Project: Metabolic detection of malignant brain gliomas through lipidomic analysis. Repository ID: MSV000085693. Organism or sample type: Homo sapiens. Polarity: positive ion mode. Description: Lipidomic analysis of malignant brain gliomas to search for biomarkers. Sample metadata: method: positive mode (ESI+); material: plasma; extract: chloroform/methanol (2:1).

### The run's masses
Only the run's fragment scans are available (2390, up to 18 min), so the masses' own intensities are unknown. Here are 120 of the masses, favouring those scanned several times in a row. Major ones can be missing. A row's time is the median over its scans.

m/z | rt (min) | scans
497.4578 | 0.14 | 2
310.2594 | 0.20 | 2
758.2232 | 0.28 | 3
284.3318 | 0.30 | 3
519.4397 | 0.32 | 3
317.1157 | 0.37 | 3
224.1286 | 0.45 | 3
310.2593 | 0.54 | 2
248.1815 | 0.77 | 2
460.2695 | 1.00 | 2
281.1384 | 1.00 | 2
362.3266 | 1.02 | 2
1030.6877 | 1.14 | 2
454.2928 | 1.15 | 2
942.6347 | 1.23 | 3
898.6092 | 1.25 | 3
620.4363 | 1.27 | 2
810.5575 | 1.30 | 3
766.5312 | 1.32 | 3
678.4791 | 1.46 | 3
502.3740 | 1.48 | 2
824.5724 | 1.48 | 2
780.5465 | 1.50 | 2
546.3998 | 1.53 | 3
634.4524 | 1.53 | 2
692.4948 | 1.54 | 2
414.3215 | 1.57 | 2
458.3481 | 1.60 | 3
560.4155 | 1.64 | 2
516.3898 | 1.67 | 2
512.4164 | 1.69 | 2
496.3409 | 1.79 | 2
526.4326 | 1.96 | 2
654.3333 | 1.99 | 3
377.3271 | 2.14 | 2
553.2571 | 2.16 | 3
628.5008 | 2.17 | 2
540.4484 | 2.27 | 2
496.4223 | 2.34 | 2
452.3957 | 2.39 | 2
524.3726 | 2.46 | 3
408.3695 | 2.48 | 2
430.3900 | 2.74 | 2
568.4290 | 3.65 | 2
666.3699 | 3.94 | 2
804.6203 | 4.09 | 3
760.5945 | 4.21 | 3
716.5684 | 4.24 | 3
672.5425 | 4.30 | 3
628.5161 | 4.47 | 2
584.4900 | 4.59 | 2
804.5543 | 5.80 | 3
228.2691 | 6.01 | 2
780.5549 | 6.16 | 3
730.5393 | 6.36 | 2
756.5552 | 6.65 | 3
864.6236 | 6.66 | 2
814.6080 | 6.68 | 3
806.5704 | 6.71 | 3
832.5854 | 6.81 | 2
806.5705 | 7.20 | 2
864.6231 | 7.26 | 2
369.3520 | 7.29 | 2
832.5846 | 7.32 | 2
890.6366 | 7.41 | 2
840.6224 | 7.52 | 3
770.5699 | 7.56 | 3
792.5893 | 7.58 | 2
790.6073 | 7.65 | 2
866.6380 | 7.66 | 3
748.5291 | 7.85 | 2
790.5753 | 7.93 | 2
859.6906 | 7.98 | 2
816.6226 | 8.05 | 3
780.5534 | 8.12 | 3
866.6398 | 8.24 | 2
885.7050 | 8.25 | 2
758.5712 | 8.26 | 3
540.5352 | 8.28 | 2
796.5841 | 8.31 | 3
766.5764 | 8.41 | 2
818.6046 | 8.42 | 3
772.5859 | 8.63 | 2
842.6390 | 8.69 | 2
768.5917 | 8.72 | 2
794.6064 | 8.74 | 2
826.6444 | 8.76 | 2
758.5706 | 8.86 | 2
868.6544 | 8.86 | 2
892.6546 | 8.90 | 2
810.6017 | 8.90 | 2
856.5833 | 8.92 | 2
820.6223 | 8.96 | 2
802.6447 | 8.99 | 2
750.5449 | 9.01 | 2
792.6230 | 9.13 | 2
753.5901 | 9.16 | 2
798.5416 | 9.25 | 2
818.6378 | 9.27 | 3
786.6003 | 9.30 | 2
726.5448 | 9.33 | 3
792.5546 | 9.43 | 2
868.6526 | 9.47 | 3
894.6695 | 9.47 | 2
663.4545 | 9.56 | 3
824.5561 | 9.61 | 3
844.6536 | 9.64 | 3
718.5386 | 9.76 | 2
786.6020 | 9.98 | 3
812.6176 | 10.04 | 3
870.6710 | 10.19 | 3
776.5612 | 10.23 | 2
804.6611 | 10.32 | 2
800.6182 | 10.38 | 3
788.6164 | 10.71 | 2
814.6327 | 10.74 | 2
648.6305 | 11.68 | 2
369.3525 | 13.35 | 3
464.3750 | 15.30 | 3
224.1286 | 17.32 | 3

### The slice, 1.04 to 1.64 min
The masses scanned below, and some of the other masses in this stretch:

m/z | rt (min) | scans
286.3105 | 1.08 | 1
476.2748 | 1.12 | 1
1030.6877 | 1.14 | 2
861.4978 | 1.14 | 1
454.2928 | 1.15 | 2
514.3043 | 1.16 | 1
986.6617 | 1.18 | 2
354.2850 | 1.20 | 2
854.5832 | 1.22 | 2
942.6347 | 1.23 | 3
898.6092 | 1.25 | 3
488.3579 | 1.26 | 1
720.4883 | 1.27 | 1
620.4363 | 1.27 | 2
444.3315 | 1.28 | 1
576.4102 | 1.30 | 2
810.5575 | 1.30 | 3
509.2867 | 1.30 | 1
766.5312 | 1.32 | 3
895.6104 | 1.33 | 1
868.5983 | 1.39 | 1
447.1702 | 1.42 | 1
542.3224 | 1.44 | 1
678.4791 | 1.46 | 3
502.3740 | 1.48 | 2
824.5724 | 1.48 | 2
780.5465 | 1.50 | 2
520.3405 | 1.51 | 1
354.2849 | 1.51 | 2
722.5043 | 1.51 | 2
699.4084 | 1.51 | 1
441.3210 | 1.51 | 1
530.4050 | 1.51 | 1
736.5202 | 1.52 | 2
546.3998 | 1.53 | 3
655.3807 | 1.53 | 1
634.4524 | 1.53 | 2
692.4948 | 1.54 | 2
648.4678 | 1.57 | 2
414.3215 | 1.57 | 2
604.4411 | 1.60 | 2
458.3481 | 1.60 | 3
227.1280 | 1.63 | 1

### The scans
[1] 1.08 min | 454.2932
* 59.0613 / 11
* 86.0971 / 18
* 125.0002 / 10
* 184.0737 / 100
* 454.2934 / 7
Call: [M+H]+ of LPC 13:0, C21H44NO7P (rule-based lipid annotation). The spectrum gives chain length, not branching or attachment site.
Peaks:
  m/z 86.0971 C5H12N+
  m/z 125.0002 C2H6O4P+
  m/z 184.0737 C5H15NO4P+
  m/z 454.2934 C21H45NO7P+ precursor

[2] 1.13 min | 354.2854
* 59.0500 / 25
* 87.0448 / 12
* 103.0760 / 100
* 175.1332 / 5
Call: Ion C17H40NO6+, likely [M+NH4]+ of C17H36O6; structure open.
Chance of each structure for C17H36O6 [M+NH4]+:
  CCCCOCCOCCOCOCCOCCOCCCC (0.42)
  something else (0.58)
Peaks:
  m/z 59.0500 C3H7O+
  m/z 87.0448 C4H7O2+
  m/z 103.0760 C5H11O2+
  m/z 175.1332 C9H19O3+

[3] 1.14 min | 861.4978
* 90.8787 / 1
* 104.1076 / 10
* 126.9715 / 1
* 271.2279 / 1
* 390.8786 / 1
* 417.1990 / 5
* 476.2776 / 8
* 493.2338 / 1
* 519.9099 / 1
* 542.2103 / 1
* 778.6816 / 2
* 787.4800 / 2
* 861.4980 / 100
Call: Tentative composition C42H78KO15+. Another ion of the same compound would help confirm this.

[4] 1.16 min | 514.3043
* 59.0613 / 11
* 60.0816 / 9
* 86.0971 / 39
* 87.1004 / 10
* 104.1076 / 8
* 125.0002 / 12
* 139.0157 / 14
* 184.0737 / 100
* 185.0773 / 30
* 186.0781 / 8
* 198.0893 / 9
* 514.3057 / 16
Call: A weak lead: LPC 15:1;O2 or its isomer PC O-15:1;O2, C23H46NO9P, [M+H]+. What was isolated is the M+2 isotope of that ion.

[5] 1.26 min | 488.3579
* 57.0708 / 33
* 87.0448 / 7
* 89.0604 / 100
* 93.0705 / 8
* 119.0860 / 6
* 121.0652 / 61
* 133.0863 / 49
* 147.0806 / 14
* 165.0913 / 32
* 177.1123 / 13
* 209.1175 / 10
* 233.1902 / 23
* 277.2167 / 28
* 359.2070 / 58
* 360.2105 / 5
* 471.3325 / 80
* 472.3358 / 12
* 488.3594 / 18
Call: [M+NH4]+ of C26H46O7, probably CC(C)(C)CC(C)(C)c1ccc(OCCOCCOCCOCCOCCOCCO)cc1.
Chance of each structure for C26H46O7 [M+NH4]+:
  CC(C)(C)CC(C)(C)c1ccc(OCCOCCOCCOCCOCCOCCO)cc1 (0.78)
  something else (0.22)
Peaks:
  m/z 57.0708 C4H9+ from *C(C)(C)C
  m/z 87.0448 C4H7O2+
  m/z 93.0705 C7H9+
  m/z 119.0860 C9H11+
  m/z 121.0652 C8H9O+
  m/z 147.0806 C10H11O+
  m/z 165.0913 C10H13O2+
  m/z 209.1175 C12H17O3+
  m/z 359.2070 C18H31O7+ from *c1ccc(OCCOCCOCCOCCOCCOCCO)cc1
  m/z 471.3325 C26H47O7+
  m/z 488.3594 C26H50NO7+ precursor

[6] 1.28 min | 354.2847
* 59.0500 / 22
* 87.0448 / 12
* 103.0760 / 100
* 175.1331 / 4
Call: Ion C17H40NO6+, likely [M+NH4]+ of C17H36O6; structure open.
Chance of each structure for C17H36O6 [M+NH4]+:
  CCCCOCCOCCOCOCCOCCOCCCC (0.42)
  something else (0.58)
Peaks:
  m/z 59.0500 C3H7O+
  m/z 87.0448 C4H7O2+
  m/z 103.0760 C5H11O2+
  m/z 175.1331 C9H19O3+

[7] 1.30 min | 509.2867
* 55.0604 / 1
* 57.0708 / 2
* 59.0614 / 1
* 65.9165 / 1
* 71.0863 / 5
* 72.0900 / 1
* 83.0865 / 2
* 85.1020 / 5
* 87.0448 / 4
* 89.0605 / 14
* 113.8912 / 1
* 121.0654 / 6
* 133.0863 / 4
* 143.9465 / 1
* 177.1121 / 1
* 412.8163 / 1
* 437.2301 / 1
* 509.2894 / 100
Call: Comes out with scan 5, and together they fit one molecule, C26H46O7, as [M+NH4]+ there and [M+K]+ here. So this ion is probably C26H46KO7+.
Peaks:
  m/z 57.0708 C4H9+
  m/z 71.0863 C5H11+
  m/z 83.0865 C6H11+
  m/z 85.1020 C6H13+
  m/z 87.0448 C4H7O2+
  m/z 121.0654 C8H9O+
  m/z 509.2894 C26H46KO7+ precursor

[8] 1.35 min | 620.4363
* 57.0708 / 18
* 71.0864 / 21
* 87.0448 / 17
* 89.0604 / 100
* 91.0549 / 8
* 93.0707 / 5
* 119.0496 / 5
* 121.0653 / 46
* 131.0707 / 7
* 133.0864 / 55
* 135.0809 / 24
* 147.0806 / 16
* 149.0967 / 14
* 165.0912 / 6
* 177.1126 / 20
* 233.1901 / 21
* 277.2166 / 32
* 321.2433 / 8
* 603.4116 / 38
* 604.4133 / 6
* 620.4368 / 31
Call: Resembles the [M+NH4]+ spectrum of Nonoxynol-9 (CCCCCCCCCc1ccc(OCCOCCOCCOCCOCCOCCOCCOCCOCCO)cc1, m/z 634.4525); the precursor differs by -CH2. 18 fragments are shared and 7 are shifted. That gives C32H58O10 ([M+NH4]+). Likely change: one CH2 fewer (demethylated form or lower homolog). The link is tentative.
Peaks:
  m/z 57.0708 C4H9+
  m/z 71.0864 C5H11+
  m/z 87.0448 C4H7O2+
  m/z 89.0604 C4H9O2+
  m/z 91.0549 C7H7+
  m/z 93.0707 C7H9+
  m/z 119.0496 C8H7O+
  m/z 121.0653 C8H9O+
  m/z 131.0707 C6H11O3+
  m/z 133.0864 C6H13O3+
  m/z 135.0809 C9H11O+
  m/z 147.0806 C10H11O+
  m/z 149.0967 C10H13O+
  m/z 165.0912 C10H13O2+
  m/z 177.1126 C8H17O4+
  m/z 277.2166 C18H29O2+
  m/z 321.2433 C20H33O3+
  m/z 603.4116 C32H59O10+
  m/z 620.4368 C32H62NO10+ precursor

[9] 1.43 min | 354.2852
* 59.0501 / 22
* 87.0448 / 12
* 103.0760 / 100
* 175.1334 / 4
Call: Ion C17H40NO6+, likely [M+NH4]+ of C17H36O6; structure open.
Chance of each structure for C17H36O6 [M+NH4]+:
  CCCCOCCOCCOCOCCOCCOCCCC (0.42)
  something else (0.58)
Peaks:
  m/z 59.0501 C3H7O+
  m/z 87.0448 C4H7O2+
  m/z 103.0760 C5H11O2+
  m/z 175.1334 C9H19O3+

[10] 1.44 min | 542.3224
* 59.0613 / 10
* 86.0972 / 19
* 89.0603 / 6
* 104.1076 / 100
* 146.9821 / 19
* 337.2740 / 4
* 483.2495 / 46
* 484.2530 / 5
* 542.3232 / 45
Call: Ion C26H50NNaO7P+, likely [M+Na]+ of C26H50NO7P; structure open. Class: Glycerophospholipids.
Peaks:
  m/z 86.0972 C5H12N+
  m/z 104.1076 C5H14NO+
  m/z 146.9821 C2H5NaO4P+
  m/z 337.2740 C19H38NaO3+
  m/z 483.2495 C23H41NaO7P+
  m/z 542.3232 C26H50NNaO7P+ precursor

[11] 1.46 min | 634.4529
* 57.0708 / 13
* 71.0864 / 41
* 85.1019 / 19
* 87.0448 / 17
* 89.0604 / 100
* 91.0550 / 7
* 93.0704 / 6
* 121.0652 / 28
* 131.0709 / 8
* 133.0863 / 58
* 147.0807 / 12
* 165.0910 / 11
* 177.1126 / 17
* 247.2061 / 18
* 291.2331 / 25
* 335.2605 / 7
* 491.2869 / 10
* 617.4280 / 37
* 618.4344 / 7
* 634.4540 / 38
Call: Putatively Nonoxynol-9 (C33H60O10, [M+NH4]+): CCCCCCCCCc1ccc(OCCOCCOCCOCCOCCOCCOCCOCCOCCO)cc1.
Peaks:
  m/z 57.0708 C4H9+ from *CCCC
  m/z 71.0864 C5H11+ from *CCCCC
  m/z 85.1019 C6H13+ from *CCCCCC
  m/z 87.0448 C4H7O2+
  m/z 89.0604 C4H9O2+ from *CCOCCO
  m/z 91.0550 C7H7+ benzyl/tropylium
  m/z 93.0704 C7H9+
  m/z 121.0652 C8H9O+
  m/z 131.0709 C6H11O3+
  m/z 133.0863 C6H13O3+ from *CCOCCOCCO
  m/z 147.0807 C10H11O+
  m/z 165.0910 C10H13O2+
  m/z 177.1126 C8H17O4+ from *CCOCCOCCOCCO
  m/z 247.2061 C17H27O+ from *CCOc1ccc(CCCCCCCCC)cc1
  m/z 291.2331 C19H31O2+ from *CCOCCOc1ccc(CCCCCCCCC)cc1
  m/z 335.2605 C21H35O3+ from *CCOCCOCCOc1ccc(CCCCCCCCC)cc1
  m/z 491.2869 C24H43O10+ from *c1ccc(OCCOCCOCCOCCOCCOCCOCCOCCOCCO)cc1
  m/z 617.4280 C33H61O10+
  m/z 634.4540 C33H64NO10+ precursor

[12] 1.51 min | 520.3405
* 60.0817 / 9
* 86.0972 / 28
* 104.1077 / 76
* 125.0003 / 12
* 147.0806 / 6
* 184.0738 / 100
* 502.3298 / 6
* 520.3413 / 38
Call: Elutes with scan 10, and the two masses fit one molecule, C26H50NO7P, as [M+Na]+ there and [M+H]+ here. LPC 18:2, C26H50NO7P, [M+H]+; lysophosphatidylcholine by its class-specific fragments.
Peaks:
  m/z 60.0817 C3H10N+
  m/z 86.0972 C5H12N+
  m/z 104.1077 C5H14NO+
  m/z 125.0003 C2H6O4P+
  m/z 147.0806 C10H11O+
  m/z 184.0738 C5H15NO4P+
  m/z 502.3298 C26H49NO6P+
  m/z 520.3413 C26H51NO7P+ precursor

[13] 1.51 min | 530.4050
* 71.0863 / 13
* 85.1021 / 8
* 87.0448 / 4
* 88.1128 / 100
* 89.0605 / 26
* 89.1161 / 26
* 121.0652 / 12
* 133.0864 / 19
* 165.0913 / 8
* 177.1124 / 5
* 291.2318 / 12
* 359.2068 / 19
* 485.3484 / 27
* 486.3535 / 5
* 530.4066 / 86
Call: Tentative composition C29H56NO7+.
Peaks:
  m/z 71.0863 C5H11+
  m/z 85.1021 C6H13+
  m/z 87.0448 C4H7O2+
  m/z 121.0652 C8H9O+
  m/z 165.0913 C10H13O2+
  m/z 359.2068 C18H31O7+
  m/z 485.3484 C27H49O7+
  m/z 530.4066 C29H56NO7+ precursor

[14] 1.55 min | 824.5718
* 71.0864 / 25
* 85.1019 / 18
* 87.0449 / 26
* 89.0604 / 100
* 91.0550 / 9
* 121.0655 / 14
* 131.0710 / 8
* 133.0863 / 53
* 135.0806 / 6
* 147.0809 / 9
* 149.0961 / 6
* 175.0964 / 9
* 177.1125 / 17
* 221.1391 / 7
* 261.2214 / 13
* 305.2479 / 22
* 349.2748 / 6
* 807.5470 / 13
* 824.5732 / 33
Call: Ion C42H82NO14+, likely [M+NH4]+ of C42H78O14; structure open.
Chance of each structure for C42H78O14 [M+NH4]+:
  CCCCCCCCCCc1ccc(OCCOCCOCCOCCOCCOCCOCCOCCOCCOCCOCCOCCOCCO)cc1 (in silico) (0.13)
  something else (0.87)
Peaks:
  m/z 71.0864 C5H11+
  m/z 85.1019 C6H13+
  m/z 87.0449 C4H7O2+
  m/z 89.0604 C4H9O2+
  m/z 91.0550 C7H7+
  m/z 121.0655 C8H9O+
  m/z 131.0710 C6H11O3+
  m/z 133.0863 C6H13O3+
  m/z 135.0806 C9H11O+
  m/z 147.0809 C10H11O+
  m/z 149.0961 C10H13O+
  m/z 177.1125 C8H17O4+
  m/z 221.1391 C10H21O5+
  m/z 305.2479 C20H33O2+
  m/z 349.2748 C22H37O3+
  m/z 824.5732 C42H82NO14+ precursor

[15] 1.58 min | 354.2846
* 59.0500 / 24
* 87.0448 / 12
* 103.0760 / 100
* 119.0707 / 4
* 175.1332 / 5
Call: Ion C17H40NO6+, likely [M+NH4]+ of C17H36O6; structure open. Class: Organooxygen compounds.
Chance of each structure for C17H36O6 [M+NH4]+:
  CCCCOCCOCCOCOCCOCCOCCCC (0.42)
  something else (0.58)
Peaks:
  m/z 59.0500 C3H7O+
  m/z 87.0448 C4H7O2+
  m/z 103.0760 C5H11O2+
  m/z 119.0707 C5H11O3+
  m/z 175.1332 C9H19O3+

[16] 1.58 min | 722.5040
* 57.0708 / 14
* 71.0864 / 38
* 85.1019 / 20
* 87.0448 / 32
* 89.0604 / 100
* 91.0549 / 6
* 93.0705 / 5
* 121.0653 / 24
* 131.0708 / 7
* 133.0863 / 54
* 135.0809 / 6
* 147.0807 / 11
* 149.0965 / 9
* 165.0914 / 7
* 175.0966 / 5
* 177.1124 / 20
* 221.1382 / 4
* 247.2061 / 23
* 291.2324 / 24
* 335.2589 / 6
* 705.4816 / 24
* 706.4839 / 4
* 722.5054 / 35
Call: Tentatively CCCCCCCCCc1ccc(OCCOCCOCCOCCOCCOCCOCCOCCOCCOCCOCCO)cc1 or a related isomer (C37H68O12, [M+NH4]+).
Chance of each structure for C37H68O12 [M+NH4]+:
  CCCCCCCCCc1ccc(OCCOCCOCCOCCOCCOCCOCCOCCOCCOCCOCCO)cc1 (0.37)
  CCCCCCC(C)(C)c1ccc(OCCOCCOCCOCCOCCOCCOCCOCCOCCOCCOCCO)cc1 (0.11)
  CCC(C)CCC(CC)c1ccc(OCCOCCOCCOCCOCCOCCOCCOCCOCCOCCOCCO)cc1 (0.06)
  something else (0.46)
Peaks:
  m/z 57.0708 C4H9+
  m/z 71.0864 C5H11+
  m/z 85.1019 C6H13+
  m/z 87.0448 C4H7O2+
  m/z 89.0604 C4H9O2+
  m/z 91.0549 C7H7+
  m/z 93.0705 C7H9+
  m/z 121.0653 C8H9O+
  m/z 131.0708 C6H11O3+
  m/z 133.0863 C6H13O3+
  m/z 135.0809 C9H11O+
  m/z 147.0807 C10H11O+
  m/z 149.0965 C10H13O+
  m/z 165.0914 C10H13O2+
  m/z 175.0966 C8H15O4+
  m/z 177.1124 C8H17O4+
  m/z 247.2061 C17H27O+
  m/z 291.2324 C19H31O2+
  m/z 335.2589 C21H35O3+
  m/z 705.4816 C37H69O12+
  m/z 722.5054 C37H72NO12+ precursor

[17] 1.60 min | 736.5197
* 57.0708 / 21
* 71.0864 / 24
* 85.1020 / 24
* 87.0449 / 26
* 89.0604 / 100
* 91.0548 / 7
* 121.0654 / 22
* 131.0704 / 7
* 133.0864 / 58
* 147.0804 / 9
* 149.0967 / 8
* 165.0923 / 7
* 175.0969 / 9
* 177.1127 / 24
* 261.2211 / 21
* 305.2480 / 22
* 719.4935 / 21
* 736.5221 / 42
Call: Ion C38H74NO12+, likely [M+NH4]+ of C38H70O12; structure open.
Chance of each structure for C38H70O12 [M+NH4]+:
  CCCCCCCCCCc1ccc(OCCOCCOCCOCCOCCOCCOCCOCCOCCOCCOCCO)cc1 (in silico) (0.16)
  something else (0.84)
Peaks:
  m/z 57.0708 C4H9+
  m/z 71.0864 C5H11+
  m/z 85.1020 C6H13+
  m/z 87.0449 C4H7O2+
  m/z 89.0604 C4H9O2+
  m/z 91.0548 C7H7+
  m/z 121.0654 C8H9O+
  m/z 131.0704 C6H11O3+
  m/z 133.0864 C6H13O3+
  m/z 147.0804 C10H11O+
  m/z 149.0967 C10H13O+
  m/z 165.0923 C10H13O2+
  m/z 175.0969 C8H15O4+
  m/z 177.1127 C8H17O4+
  m/z 305.2480 C20H33O2+
  m/z 736.5221 C38H74NO12+ precursor

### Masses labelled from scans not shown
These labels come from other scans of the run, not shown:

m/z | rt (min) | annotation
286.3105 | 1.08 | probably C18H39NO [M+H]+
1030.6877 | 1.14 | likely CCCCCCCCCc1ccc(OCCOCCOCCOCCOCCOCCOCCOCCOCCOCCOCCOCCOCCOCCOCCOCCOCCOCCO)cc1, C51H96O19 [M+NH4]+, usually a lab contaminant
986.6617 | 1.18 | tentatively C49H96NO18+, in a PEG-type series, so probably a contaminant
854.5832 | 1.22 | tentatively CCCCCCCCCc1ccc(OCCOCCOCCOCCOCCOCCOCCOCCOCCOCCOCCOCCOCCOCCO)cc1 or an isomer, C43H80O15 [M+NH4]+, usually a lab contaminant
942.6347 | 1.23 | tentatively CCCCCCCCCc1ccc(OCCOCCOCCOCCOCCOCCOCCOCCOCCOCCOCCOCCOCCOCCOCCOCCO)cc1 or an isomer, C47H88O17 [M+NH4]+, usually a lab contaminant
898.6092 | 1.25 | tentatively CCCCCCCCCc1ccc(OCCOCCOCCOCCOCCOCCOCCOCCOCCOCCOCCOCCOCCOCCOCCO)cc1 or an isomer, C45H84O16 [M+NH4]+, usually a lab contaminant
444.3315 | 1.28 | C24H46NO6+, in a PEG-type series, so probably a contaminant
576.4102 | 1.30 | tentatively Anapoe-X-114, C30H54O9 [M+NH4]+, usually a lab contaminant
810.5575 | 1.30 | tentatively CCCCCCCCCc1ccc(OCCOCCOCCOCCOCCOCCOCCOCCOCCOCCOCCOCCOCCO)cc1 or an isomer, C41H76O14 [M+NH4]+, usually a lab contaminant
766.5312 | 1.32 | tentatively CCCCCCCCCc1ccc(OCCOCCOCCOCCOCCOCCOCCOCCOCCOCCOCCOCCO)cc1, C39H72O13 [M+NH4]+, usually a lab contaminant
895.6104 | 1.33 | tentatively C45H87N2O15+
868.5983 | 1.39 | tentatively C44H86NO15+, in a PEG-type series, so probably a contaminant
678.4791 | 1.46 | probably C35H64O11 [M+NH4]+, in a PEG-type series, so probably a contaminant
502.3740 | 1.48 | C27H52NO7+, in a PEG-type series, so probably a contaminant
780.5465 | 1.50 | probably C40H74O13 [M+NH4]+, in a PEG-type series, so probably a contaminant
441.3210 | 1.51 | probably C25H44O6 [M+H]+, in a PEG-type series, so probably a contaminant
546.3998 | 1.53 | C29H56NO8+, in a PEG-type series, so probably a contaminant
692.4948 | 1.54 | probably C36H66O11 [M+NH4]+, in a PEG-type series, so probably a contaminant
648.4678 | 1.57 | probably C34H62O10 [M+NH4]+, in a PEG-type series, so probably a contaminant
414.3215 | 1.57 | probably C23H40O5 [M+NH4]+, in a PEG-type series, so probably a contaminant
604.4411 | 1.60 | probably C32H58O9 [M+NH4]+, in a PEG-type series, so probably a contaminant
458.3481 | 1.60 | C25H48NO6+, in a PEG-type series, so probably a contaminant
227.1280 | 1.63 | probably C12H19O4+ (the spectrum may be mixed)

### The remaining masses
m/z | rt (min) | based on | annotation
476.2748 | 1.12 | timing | probably [M+Na]+ of the molecule that gives 454.2928 (LPC 13:0)
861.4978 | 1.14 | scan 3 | tentatively C42H78KO15+
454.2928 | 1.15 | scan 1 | LPC 13:0, C21H44NO7P [M+H]+
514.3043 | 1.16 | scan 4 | perhaps an isotope peak of C23H47NO9P+
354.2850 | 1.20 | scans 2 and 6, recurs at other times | probably C17H36O6 [M+NH4]+ (perhaps background, or a peak's tail)
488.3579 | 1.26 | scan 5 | likely CC(C)(C)CC(C)(C)c1ccc(OCCOCCOCCOCCOCCOCCO)cc1, C26H46O7 [M+NH4]+, usually a lab contaminant
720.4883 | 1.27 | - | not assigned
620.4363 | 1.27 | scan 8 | probably C32H58O10 [M+NH4]+, in a PEG-type series, so probably a contaminant
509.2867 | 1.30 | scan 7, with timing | probably [M+K]+ of the molecule that gives 488.3579 (C26H46O7), usually a lab contaminant
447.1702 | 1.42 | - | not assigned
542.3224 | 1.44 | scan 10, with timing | probably [M+Na]+ of the molecule that gives 520.3405 (LPC 18:2)
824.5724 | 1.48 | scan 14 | probably C42H78O14 [M+NH4]+, in a PEG-type series, so probably a contaminant
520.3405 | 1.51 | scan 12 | LPC 18:2, C26H50NO7P [M+H]+
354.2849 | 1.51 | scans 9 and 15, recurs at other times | probably C17H36O6 [M+NH4]+ (perhaps background, or a peak's tail)
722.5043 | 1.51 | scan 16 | tentatively CCCCCCCCCc1ccc(OCCOCCOCCOCCOCCOCCOCCOCCOCCOCCOCCO)cc1 or an isomer, C37H68O12 [M+NH4]+, usually a lab contaminant
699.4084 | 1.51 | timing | probably [M+K]+ of the molecule that gives 678.4791 (C35H64O11), in a PEG-type series, so probably a contaminant
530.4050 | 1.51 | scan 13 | tentatively C29H56NO7+
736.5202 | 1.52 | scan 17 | probably C38H70O12 [M+NH4]+, in a PEG-type series, so probably a contaminant
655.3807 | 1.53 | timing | probably [M+K]+ of the molecule that gives 634.4524 (putatively Nonoxynol-9), usually a lab contaminant
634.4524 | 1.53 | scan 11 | putatively Nonoxynol-9, C33H60O10 [M+NH4]+, usually a lab contaminant

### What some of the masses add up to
- At 1.15 min, 2 masses probably come from one molecule, LPC 13:0 (C21H44NO7P): 454.2928 [M+H]+ and 476.2748 [M+Na]+.
- At 1.26 min, 2 masses probably come from one molecule, likely CC(C)(C)CC(C)(C)c1ccc(OCCOCCOCCOCCOCCOCCO)cc1 (C26H46O7), usually a lab contaminant: 488.3579 [M+NH4]+ and 509.2867 [M+K]+.
- At 1.46 min, 2 masses probably come from one molecule, C35H64O11, in a PEG-type series, so probably a contaminant: 678.4791 [M+NH4]+ and 699.4084 [M+K]+.
- At 1.51 min, 2 masses probably come from one molecule, LPC 18:2 (C26H50NO7P): 520.3405 [M+H]+ and 542.3224 [M+Na]+.
- At 1.53 min, 2 masses probably come from one molecule, putatively Nonoxynol-9 (C33H60O10), usually a lab contaminant: 634.4524 [M+NH4]+ and 655.3807 [M+K]+.